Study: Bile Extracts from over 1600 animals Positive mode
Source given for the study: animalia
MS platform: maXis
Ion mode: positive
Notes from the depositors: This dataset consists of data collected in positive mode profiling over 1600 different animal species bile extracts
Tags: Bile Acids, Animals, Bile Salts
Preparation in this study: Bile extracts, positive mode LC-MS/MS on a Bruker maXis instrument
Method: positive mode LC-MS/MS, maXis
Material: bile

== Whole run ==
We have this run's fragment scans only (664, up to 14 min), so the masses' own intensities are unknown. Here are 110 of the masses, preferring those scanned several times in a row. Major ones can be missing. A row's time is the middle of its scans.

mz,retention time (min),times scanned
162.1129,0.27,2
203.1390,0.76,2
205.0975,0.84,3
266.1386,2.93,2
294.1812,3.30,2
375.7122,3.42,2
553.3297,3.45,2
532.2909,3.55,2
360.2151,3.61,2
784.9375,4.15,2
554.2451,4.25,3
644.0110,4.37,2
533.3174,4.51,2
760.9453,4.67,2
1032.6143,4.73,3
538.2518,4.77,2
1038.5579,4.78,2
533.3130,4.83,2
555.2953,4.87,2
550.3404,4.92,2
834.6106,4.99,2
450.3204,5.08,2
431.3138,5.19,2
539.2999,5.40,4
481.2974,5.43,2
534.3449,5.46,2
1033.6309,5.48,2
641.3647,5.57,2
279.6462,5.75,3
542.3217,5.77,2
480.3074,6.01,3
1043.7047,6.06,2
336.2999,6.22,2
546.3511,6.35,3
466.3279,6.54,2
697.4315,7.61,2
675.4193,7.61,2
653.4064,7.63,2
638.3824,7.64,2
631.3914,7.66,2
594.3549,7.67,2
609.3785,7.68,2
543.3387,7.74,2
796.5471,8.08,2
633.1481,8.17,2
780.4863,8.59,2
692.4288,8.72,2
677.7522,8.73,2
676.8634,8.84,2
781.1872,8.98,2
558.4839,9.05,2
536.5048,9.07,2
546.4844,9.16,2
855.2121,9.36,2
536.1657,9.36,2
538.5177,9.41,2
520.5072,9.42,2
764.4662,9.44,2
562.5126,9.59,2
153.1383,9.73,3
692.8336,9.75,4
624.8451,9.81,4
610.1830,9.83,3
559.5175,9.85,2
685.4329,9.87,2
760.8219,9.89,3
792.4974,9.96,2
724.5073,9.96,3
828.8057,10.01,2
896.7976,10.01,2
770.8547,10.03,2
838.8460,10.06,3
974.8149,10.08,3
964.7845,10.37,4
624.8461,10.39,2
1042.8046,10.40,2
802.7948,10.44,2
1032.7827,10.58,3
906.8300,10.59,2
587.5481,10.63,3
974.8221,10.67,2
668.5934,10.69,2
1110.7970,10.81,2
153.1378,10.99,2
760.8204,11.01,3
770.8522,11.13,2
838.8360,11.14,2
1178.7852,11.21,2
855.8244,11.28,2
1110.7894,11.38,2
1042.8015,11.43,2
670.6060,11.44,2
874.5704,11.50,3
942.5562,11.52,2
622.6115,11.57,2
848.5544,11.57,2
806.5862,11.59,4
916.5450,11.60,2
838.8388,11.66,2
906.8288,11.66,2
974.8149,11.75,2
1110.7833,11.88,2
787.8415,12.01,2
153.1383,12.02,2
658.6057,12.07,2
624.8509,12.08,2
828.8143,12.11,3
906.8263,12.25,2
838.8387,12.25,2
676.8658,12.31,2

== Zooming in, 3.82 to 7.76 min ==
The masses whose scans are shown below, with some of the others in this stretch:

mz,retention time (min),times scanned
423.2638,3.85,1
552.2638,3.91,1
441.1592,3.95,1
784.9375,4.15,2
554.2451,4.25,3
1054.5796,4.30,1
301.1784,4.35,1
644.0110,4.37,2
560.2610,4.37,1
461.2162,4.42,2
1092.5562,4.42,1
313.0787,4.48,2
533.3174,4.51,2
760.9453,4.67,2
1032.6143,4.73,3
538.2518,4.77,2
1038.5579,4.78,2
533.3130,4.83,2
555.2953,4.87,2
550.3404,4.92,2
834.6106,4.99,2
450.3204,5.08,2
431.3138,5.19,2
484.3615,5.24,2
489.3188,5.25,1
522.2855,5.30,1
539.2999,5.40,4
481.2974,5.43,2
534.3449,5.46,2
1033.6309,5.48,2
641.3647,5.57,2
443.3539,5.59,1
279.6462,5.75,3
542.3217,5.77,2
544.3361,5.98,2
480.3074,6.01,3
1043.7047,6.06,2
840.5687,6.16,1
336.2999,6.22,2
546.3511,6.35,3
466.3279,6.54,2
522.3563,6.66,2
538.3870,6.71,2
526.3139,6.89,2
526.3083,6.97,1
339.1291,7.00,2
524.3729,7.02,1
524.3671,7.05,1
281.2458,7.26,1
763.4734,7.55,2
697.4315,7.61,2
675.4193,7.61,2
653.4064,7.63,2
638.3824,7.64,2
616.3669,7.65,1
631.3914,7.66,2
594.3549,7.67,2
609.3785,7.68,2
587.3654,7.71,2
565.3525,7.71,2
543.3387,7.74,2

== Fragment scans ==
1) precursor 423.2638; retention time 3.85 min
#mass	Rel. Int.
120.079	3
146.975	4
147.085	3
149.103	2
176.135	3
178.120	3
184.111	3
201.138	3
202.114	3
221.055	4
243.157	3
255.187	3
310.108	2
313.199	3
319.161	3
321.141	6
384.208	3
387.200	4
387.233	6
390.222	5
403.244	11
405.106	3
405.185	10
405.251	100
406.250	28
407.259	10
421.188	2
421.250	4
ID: Ion formula probably C26H35N2O3+.
Annotated peaks: 405.251 = C26H33N2O2+ loss of H2O

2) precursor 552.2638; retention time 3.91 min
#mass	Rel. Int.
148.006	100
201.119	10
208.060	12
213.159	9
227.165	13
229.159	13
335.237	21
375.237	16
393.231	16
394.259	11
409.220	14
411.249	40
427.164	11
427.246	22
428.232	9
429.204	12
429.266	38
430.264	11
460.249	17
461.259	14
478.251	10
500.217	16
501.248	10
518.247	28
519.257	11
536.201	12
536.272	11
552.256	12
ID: Likely formula C26H43NO8S ([M+Na]+, ion C26H43NNaO8S+). A better scan would help confirm this.
Annotated peaks: 148.006 = C4H6NO3S+ | 208.060 = C10H10NO4+ | 227.165 = C13H23O3+ | 229.159 = C16H21O+ | 393.231 = C19H37O6S+ loss of C7H6NNaO2 | 411.249 = C24H36NaO4+ loss of C2H7NO4S | 428.232 = C18H38NO8S+ loss of C8H5Na | 429.204 = C23H34NaO4S+ loss of C3H9NO4 | 430.264 = C22H40NO5S+ loss of C4H3NaO3 | 461.259 = C23H41O7S+ loss of C3H2NNaO | 478.251 = C22H40NO8S+ loss of C4H3Na | 552.256 = C26H43NNaO8S+ precursor
Structure candidates for C26H43NO8S [M+Na]+, most likely first: CC(C=CC(=O)NCCS(=O)(=O)O)C1CCC2C3C(O)C(O)C4CC(O)CCC4(C)C3CC(O)C12C (0.09) | CC12CCC(O)CC1CC(O)C1C2CCC2(C)C(C(CCC(=O)NCCS(=O)(=O)O)C(=O)O)CCC12 (in silico) (0.06) | not listed (0.85)

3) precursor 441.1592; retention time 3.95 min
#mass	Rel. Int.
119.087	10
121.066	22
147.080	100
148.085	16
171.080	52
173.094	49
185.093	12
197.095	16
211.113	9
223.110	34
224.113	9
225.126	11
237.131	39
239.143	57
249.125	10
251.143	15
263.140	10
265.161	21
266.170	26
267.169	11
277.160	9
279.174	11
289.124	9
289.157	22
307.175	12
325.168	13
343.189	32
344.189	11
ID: [M+H]+ of C21H28O8S; a weak lead is CC12C=CC(=O)C=C1CCC1C2C(O)CC2(C)C1CCC2(O)C(=O)COS(=O)(=O)O or something close to it. Likely class: Steroids and steroid derivatives.
Annotated peaks: 119.087 = C9H11+ | 121.066 = C8H9O+ | 147.080 = C10H11O+ | 171.080 = C12H11O+ | 197.095 = C14H13O+ | 223.110 = C16H15O+ | 225.126 = C16H17O+ | 237.131 = C14H21OS+ | 239.143 = C17H19O+ | 249.125 = C18H17O+ | 251.143 = C18H19O+ | 265.161 = C16H25OS+ loss of C5H4O7 | 279.174 = C20H23O+ | 343.189 = C21H27O4+ loss of H2O4S
Structure candidates for C21H28O8S [M+H]+, most likely first: CC12C=CC(=O)C=C1CCC1C2C(O)CC2(C)C1CCC2(O)C(=O)COS(=O)(=O)O (0.43) | CC12C=CC(=O)C=C1CCC1C2C(O)CC2(C)C1CCC2(OS(=O)(=O)O)C(=O)CO (0.15) | not listed (0.42)

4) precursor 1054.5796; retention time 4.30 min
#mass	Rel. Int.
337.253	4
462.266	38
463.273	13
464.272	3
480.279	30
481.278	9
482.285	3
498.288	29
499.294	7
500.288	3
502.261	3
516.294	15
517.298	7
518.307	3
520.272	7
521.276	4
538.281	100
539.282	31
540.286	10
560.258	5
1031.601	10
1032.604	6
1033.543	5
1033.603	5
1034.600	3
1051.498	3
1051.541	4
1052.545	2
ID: Composition C52H90N2NaO14S2+; not identified further. What was isolated is the M+1 isotope of that ion.

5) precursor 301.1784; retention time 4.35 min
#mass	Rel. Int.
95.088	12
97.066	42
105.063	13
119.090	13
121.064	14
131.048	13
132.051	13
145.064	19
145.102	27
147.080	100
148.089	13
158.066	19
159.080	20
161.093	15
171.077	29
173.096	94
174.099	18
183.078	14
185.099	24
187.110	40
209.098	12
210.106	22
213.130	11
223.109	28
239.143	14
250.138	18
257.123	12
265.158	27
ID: Ion formula probably C19H25O3+.
Annotated peaks: 121.064 = C8H9O+ loss of C11H16O2 | 131.048 = C9H7O+ loss of C10H18O2 | 145.064 = C10H9O+ loss of C9H16O2 | 145.102 = C11H13+ loss of C8H12O3 | 147.080 = C10H11O+ loss of C9H14O2 | 159.080 = C11H11O+ loss of C8H14O2 | 173.096 = C12H13O+ loss of C7H12O2 | 187.110 = C13H15O+ loss of C6H10O2 | 239.143 = C17H19O+ loss of C2H6O2 | 265.158 = C19H21O+ loss of 2 H2O
Structure candidates for C19H24O3 [M+H]+, most likely first: CC12C=CC(=O)C=C1CCC1C2C(O)CC2(C)C(=O)CCC12 (0.26) | 17beta-Hydroxy-3-methoxyestra-1,3,5(10)-trien-16-one, COc1ccc2c(c1)CCC1C2CCC2(C)C(O)C(=O)CC12 (0.08) | COc1ccc2c(c1)CCC1C2CCC2(C)C(O)CC3OC312 (0.06) | not listed (0.60)

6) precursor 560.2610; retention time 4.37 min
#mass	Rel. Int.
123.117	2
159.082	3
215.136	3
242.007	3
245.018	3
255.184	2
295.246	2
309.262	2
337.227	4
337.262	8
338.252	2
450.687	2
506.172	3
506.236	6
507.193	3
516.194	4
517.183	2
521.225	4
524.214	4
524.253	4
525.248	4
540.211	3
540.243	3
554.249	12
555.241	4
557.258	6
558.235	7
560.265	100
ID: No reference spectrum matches. No confident formula. By mass alone: 123.117 C9H15+.

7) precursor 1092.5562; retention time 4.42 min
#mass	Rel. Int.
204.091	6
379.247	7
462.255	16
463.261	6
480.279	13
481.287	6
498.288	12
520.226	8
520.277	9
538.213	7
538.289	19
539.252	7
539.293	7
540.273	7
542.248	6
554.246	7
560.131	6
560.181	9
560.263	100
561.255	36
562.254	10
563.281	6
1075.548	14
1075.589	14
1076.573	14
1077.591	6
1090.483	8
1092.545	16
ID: Ion formula probably C52H86NO23+. Much of the strong signal is not assigned to this ion.

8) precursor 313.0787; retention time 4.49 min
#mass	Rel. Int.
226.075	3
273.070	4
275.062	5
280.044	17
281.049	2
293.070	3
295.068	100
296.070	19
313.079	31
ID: Likely 5-Hydroxyflunixin, Cc1c(Nc2ncc(O)cc2C(=O)O)cccc1C(F)(F)F (C14H11F3N2O3, [M+H]+). Likely class: Benzene and substituted derivatives.
Annotated peaks: 295.068 = C14H10F3N2O2+ loss of H2O | 313.079 = C14H12F3N2O3+ precursor
Structure candidates for C14H11F3N2O3 [M+H]+, most likely first: 5-Hydroxyflunixin, Cc1c(Nc2ncc(O)cc2C(=O)O)cccc1C(F)(F)F (0.90) | not listed (0.10)

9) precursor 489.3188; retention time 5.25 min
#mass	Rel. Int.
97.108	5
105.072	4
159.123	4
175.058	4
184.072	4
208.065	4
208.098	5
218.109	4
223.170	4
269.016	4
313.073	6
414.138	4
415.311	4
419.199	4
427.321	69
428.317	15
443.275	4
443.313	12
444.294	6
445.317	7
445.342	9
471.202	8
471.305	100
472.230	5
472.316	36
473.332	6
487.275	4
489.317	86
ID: Likely formula C27H46O6 ([M+Na]+, ion C27H46NaO6+). Likely class: Steroids and steroid derivatives.
Annotated peaks: 223.170 = C14H23O2+ | 427.321 = C26H44NaO3+ loss of CH2O3 | 443.313 = C26H44NaO4+ loss of CH2O2 | 471.305 = C27H44NaO5+ loss of H2O | 489.317 = C27H46NaO6+ precursor
Structure candidates for C27H46O6 [M+Na]+, most likely first: CC(CCC(O)C(C)C(=O)O)C1CCC2C3C(O)CC4CC(O)CCC4(C)C3CC(O)C12C (0.07) | CC(CCCC(C)(O)C(=O)O)C1CCC2C3C(O)CC4CC(O)CCC4(C)C3CC(O)C12C (0.05) | not listed (0.88)

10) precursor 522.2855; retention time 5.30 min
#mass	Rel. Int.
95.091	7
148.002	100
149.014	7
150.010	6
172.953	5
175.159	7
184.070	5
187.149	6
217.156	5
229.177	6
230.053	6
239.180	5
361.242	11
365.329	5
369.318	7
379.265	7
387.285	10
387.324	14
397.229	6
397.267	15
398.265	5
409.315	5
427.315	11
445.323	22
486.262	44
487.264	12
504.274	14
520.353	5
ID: Likely formula C26H45NO6S ([M+Na]+, ion C26H45NNaO6S+).
Annotated peaks: 187.149 = C14H19+ | 217.156 = C13H22NaO+ | 361.242 = C19H37O4S+ loss of C7H8NNaO2 | 369.318 = C23H45OS+ loss of C3NNaO5 | 387.285 = C23H40NaO3+ loss of C3H5NO3S | 387.324 = C24H44NaO2+ loss of C2HNO4S | 427.315 = C26H44NaO3+ loss of HNO3S | 504.274 = C26H43NNaO5S+ loss of H2O

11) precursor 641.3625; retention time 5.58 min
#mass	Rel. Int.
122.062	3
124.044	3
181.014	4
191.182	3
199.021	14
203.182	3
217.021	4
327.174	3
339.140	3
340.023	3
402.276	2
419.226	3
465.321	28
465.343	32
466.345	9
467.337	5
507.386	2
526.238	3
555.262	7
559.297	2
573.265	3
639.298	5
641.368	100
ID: Likely formula C35H54O9 ([M+Na]+, ion C35H54NaO9+). A better scan would help confirm this.
Annotated peaks: 181.014 = C8H5O5+ | 199.021 = C6H8NaO6+ | 465.343 = C24H49O8+ loss of C11H5NaO | 641.368 = C35H54NaO9+ precursor
Structure candidates for C35H54O9 [M+Na]+, most likely first: CC1(C)CCC2C(=O)CC3(C)C(=CCC4C5(C)CCC(OC6OC(C(=O)O)C(O)C(O)C6O)C(C)(CO)C5CCC43C)C2C1 (0.17) | CC1(C)CCC2(O)C(=O)CC3(C)C(=CCC4C5(C)CCC(OC6OC(C(=O)O)C(O)C(O)C6O)C(C)(C)C5CCC43C)C2C1 (0.11) | not listed (0.72)

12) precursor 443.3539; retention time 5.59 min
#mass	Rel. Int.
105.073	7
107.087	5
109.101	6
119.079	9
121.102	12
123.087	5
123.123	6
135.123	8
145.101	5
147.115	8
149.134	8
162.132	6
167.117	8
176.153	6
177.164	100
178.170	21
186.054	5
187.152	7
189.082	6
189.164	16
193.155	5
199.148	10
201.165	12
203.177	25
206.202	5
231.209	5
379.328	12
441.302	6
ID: Likely formula C29H46O3 ([M+H]+, ion C29H47O3+). Likely class: Prenol lipids. A better scan would help confirm this.
Annotated peaks: 107.087 = C8H11+ | 109.101 = C8H13+ | 121.102 = C9H13+ | 145.101 = C11H13+ | 147.115 = C11H15+ | 177.164 = C13H21+ | 189.164 = C14H21+ | 199.148 = C15H19+ | 201.165 = C15H21+ | 231.209 = C17H27+

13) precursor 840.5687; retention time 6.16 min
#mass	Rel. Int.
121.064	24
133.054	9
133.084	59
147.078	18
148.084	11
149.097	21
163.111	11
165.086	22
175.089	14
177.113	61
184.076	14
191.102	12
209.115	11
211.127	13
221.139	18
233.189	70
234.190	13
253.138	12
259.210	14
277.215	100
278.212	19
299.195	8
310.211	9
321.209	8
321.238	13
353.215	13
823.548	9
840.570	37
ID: Likely formula C42H78O15 ([M+NH4]+, ion C42H82NO15+).
Annotated peaks: 121.064 = C8H9O+ | 133.084 = C6H13O3+ | 163.111 = C11H15O+ | 177.113 = C8H17O4+ | 184.076 = C12H10NO+ | 209.115 = C12H17O3+ | 221.139 = C10H21O5+ | 233.189 = C16H25O+ | 277.215 = C18H29O2+ | 278.212 = C17H28NO2+ | 353.215 = C16H33O8+ | 823.548 = C42H79O15+ loss of NH3 | 840.570 = C42H82NO15+ precursor
Structure candidates for C42H78O15 [M+NH4]+, most likely first: Triton X-100.14, CC(C)(C)CC(C)(C)c1ccc(OCCOCCOCCOCCOCCOCCOCCOCCOCCOCCOCCOCCOCCOCCO)cc1 (0.45) | CCCCCCCCc1ccc(OCCOCCOCCOCCOCCOCCOCCOCCOCCOCCOCCOCCOCCOCCO)cc1 (0.15) | not listed (0.40)

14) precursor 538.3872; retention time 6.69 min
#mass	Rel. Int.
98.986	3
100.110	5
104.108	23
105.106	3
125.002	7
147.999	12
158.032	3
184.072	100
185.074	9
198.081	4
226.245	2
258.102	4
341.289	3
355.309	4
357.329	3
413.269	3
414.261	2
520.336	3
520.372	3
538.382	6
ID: lysophosphatidylcholine; LPC 19:0; C27H56NO7P; [M+H]+.
Annotated peaks: 104.108 = C5H14NO+ | 184.072 = C5H15NO4P+ | 538.382 = C27H57NO7P+ precursor

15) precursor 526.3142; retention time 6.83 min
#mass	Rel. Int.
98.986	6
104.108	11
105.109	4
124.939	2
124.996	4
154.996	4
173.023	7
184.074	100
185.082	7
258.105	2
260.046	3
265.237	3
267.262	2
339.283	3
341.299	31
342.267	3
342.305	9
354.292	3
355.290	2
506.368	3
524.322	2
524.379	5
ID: A weak lead: LPS 18:0, C24H48NO9P, [M+H]+.
Annotated peaks: 104.108 = C5H14NO+ | 185.082 = C9H13O4+

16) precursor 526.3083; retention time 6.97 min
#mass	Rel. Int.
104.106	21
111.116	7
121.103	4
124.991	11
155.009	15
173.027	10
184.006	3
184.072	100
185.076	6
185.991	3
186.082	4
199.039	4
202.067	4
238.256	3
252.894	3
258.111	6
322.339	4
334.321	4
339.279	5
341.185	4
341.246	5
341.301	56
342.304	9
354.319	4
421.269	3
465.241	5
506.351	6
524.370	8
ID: A weak lead: LPS 18:0, C24H48NO9P, [M+H]+.
Annotated peaks: 104.106 = C5H14NO+ | 111.116 = C8H15+ | 155.009 = C3H8O5P+ | 184.072 = C5H15NO4P+

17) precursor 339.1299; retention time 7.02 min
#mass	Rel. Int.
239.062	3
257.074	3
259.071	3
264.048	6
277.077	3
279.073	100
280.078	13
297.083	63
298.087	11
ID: Ion formula probably C17H18F3N2O2+.
Annotated peaks: 279.073 = C14H10F3N2O+ loss of C3H8O | 297.083 = C14H12F3N2O2+ loss of C3H6
Structure candidates for C17H17F3N2O2 [M+H]+, most likely first: Cc1c(Nc2ncccc2C(=O)OC(C)C)cccc1C(F)(F)F (0.41) | not listed (0.59)

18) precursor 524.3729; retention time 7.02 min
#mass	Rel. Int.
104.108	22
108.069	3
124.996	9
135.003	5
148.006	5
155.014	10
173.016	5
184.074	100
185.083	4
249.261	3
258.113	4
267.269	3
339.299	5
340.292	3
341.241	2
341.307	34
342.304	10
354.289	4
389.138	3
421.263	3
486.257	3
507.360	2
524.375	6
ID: [M+H]+ of LPC 18:0, C26H54NO7P (rule-based lipid annotation).
Annotated peaks: 104.108 = C5H14NO+ | 341.307 = C21H41O3+ loss of C5H14NO4P | 524.375 = C26H55NO7P+ precursor

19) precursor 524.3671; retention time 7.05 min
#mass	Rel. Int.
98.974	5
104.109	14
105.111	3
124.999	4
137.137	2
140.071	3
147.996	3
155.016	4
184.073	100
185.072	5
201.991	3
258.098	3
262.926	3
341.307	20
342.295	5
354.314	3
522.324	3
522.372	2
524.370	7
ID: Composition C26H55NO7P+; not identified further. Likely class: Glycerophospholipids.
Annotated peaks: 124.999 = C2H6O4P+ | 184.073 = C5H15NO4P+ | 524.370 = C26H55NO7P+ precursor

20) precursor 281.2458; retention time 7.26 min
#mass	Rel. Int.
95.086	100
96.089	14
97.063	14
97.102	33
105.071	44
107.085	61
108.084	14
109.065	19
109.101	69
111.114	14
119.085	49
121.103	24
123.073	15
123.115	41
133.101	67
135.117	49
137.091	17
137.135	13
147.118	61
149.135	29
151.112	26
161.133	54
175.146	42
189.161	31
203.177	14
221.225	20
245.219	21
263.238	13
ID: Composition C18H33O2+; not identified further.
Annotated peaks: 95.086 = C7H11+ loss of C11H22O2 | 97.102 = C7H13+ loss of C11H20O2 | 105.071 = C8H9+ | 107.085 = C8H11+ loss of C10H22O2 | 109.065 = C7H9O+ loss of C11H24O | 109.101 = C8H13+ loss of C10H20O2 | 119.085 = C9H11+ | 123.115 = C9H15+ loss of C9H18O2 | 133.101 = C10H13+ | 135.117 = C10H15+ loss of C8H18O2 | 151.112 = C10H15O+ loss of C8H18O | 221.225 = C16H29+ loss of C2H4O2 | 263.238 = C18H31O+ loss of H2O

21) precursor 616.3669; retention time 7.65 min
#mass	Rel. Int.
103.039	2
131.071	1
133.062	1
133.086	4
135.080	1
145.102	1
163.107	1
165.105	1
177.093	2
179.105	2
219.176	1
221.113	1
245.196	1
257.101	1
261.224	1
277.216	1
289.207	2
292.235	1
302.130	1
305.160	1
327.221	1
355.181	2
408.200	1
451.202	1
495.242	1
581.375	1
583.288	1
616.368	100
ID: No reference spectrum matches. No confident formula. By mass alone: 145.102 C11H13+, 103.039 C4H7O3+.

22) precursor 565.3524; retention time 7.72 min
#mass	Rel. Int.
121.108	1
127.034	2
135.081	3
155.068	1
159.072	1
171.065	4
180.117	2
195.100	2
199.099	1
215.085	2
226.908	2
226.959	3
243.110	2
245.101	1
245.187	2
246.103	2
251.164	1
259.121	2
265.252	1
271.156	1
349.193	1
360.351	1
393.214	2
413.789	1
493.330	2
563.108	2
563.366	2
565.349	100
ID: Ion formula probably C28H54O9P+. Another ion of the same compound would help confirm this.

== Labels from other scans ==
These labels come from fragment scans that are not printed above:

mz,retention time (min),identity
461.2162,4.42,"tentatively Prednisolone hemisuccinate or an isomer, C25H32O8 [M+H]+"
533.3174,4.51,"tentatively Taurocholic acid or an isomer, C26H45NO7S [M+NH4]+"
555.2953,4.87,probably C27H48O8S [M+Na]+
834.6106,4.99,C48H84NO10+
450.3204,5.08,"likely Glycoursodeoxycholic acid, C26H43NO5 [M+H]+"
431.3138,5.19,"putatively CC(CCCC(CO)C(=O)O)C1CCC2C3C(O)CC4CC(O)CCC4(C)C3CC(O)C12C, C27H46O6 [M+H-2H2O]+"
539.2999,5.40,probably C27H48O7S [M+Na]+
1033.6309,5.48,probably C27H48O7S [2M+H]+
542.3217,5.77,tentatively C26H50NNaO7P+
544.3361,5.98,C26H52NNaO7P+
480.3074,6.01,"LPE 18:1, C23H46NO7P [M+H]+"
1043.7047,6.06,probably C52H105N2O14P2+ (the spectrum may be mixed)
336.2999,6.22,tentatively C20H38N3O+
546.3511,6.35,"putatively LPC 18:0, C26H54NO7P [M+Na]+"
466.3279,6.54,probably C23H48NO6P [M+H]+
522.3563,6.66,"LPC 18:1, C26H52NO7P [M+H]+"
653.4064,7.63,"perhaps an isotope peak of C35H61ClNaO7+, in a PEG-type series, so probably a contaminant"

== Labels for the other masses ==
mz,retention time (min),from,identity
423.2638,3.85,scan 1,tentatively C26H35N2O3+
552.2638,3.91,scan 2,probably C26H43NO8S [M+Na]+
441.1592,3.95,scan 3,"tentatively CC12C=CC(=O)C=C1CCC1C2C(O)CC2(C)C1CCC2(O)C(=O)COS(=O)(=O)O or an isomer, C21H28O8S [M+H]+"
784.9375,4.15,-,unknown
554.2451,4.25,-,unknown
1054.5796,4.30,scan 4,perhaps an isotope peak of C52H90N2NaO14S2+
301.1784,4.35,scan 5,tentatively C19H25O3+
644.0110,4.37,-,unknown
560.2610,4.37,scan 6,unknown
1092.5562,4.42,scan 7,tentatively C52H86NO23+ (the spectrum may be mixed)
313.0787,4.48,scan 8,"likely 5-Hydroxyflunixin, C14H11F3N2O3 [M+H]+"
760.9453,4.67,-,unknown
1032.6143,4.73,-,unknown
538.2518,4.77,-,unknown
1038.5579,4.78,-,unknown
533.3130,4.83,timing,probably [M+H]+ of the molecule that gives 555.2953 (C27H48O8S)
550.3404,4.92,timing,probably [M+NH4]+ of the molecule that gives 555.2953 (C27H48O8S)
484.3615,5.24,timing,probably [M+NH4]+ of the molecule that gives 431.3138 (C27H46O6)
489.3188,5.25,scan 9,probably C27H46O6 [M+Na]+
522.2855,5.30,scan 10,probably C26H45NO6S [M+Na]+
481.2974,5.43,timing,probably [M+H-2H2O]+ of the molecule that gives 1033.6309 (C27H48O7S)
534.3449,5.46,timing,probably [M+NH4]+ of the molecule that gives 539.2999 (C27H48O7S)
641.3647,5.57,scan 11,probably C35H54O9 [M+Na]+
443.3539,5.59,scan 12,probably C29H46O3 [M+H]+
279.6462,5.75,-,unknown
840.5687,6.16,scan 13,probably C42H78O15 [M+NH4]+
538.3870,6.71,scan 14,"LPC 19:0, C27H56NO7P [M+H]+"
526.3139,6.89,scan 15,"tentatively LPS 18:0, C24H48NO9P [M+H]+"
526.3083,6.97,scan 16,"tentatively LPS 18:0, C24H48NO9P [M+H]+"
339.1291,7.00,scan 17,tentatively C17H18F3N2O2+
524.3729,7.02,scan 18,"LPC 18:0, C26H54NO7P [M+H]+"
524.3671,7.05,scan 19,C26H55NO7P+
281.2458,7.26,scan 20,C18H33O2+
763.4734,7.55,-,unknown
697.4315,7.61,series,"likely a PEG-type polymer or detergent, one of a series with steps of C2H4O"
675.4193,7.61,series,"likely a PEG-type polymer or detergent, one of a series with steps of C2H4O"
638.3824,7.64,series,"likely a PEG-type polymer or detergent, one of a series with steps of C2H4O"
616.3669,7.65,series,"likely a PEG-type polymer or detergent, one of a series with steps of C2H4O"
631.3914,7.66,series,"likely a PEG-type polymer or detergent, one of a series with steps of C2H4O"
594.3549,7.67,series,"likely a PEG-type polymer or detergent, one of a series with steps of C2H4O"
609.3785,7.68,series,"likely a PEG-type polymer or detergent, one of a series with steps of C2H4O"
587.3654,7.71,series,"likely a PEG-type polymer or detergent, one of a series with steps of C2H4O"
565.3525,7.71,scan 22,"tentatively C28H54O9P+, in a PEG-type series, so probably a contaminant"
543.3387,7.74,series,"likely a PEG-type polymer or detergent, one of a series with steps of C2H4O"

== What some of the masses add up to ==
- At 4.87 min, 3 masses probably come from one molecule, C27H48O8S: 555.2953 [M+Na]+, 533.3130 [M+H]+ and 550.3404 [M+NH4]+.
- At 5.19 min, 2 masses probably come from one molecule, putatively CC(CCCC(CO)C(=O)O)C1CCC2C3C(O)CC4CC(O)CCC4(C)C3CC(O)C12C (C27H46O6): 431.3138 [M+H-2H2O]+ and 484.3615 [M+NH4]+.
- At 5.40 min, 2 masses probably come from one molecule, C27H48O7S: 539.2999 [M+Na]+ and 534.3449 [M+NH4]+.
- At 5.48 min, 2 masses probably come from one molecule, C27H48O7S: 1033.6309 [2M+H]+ and 481.2974 [M+H-2H2O]+.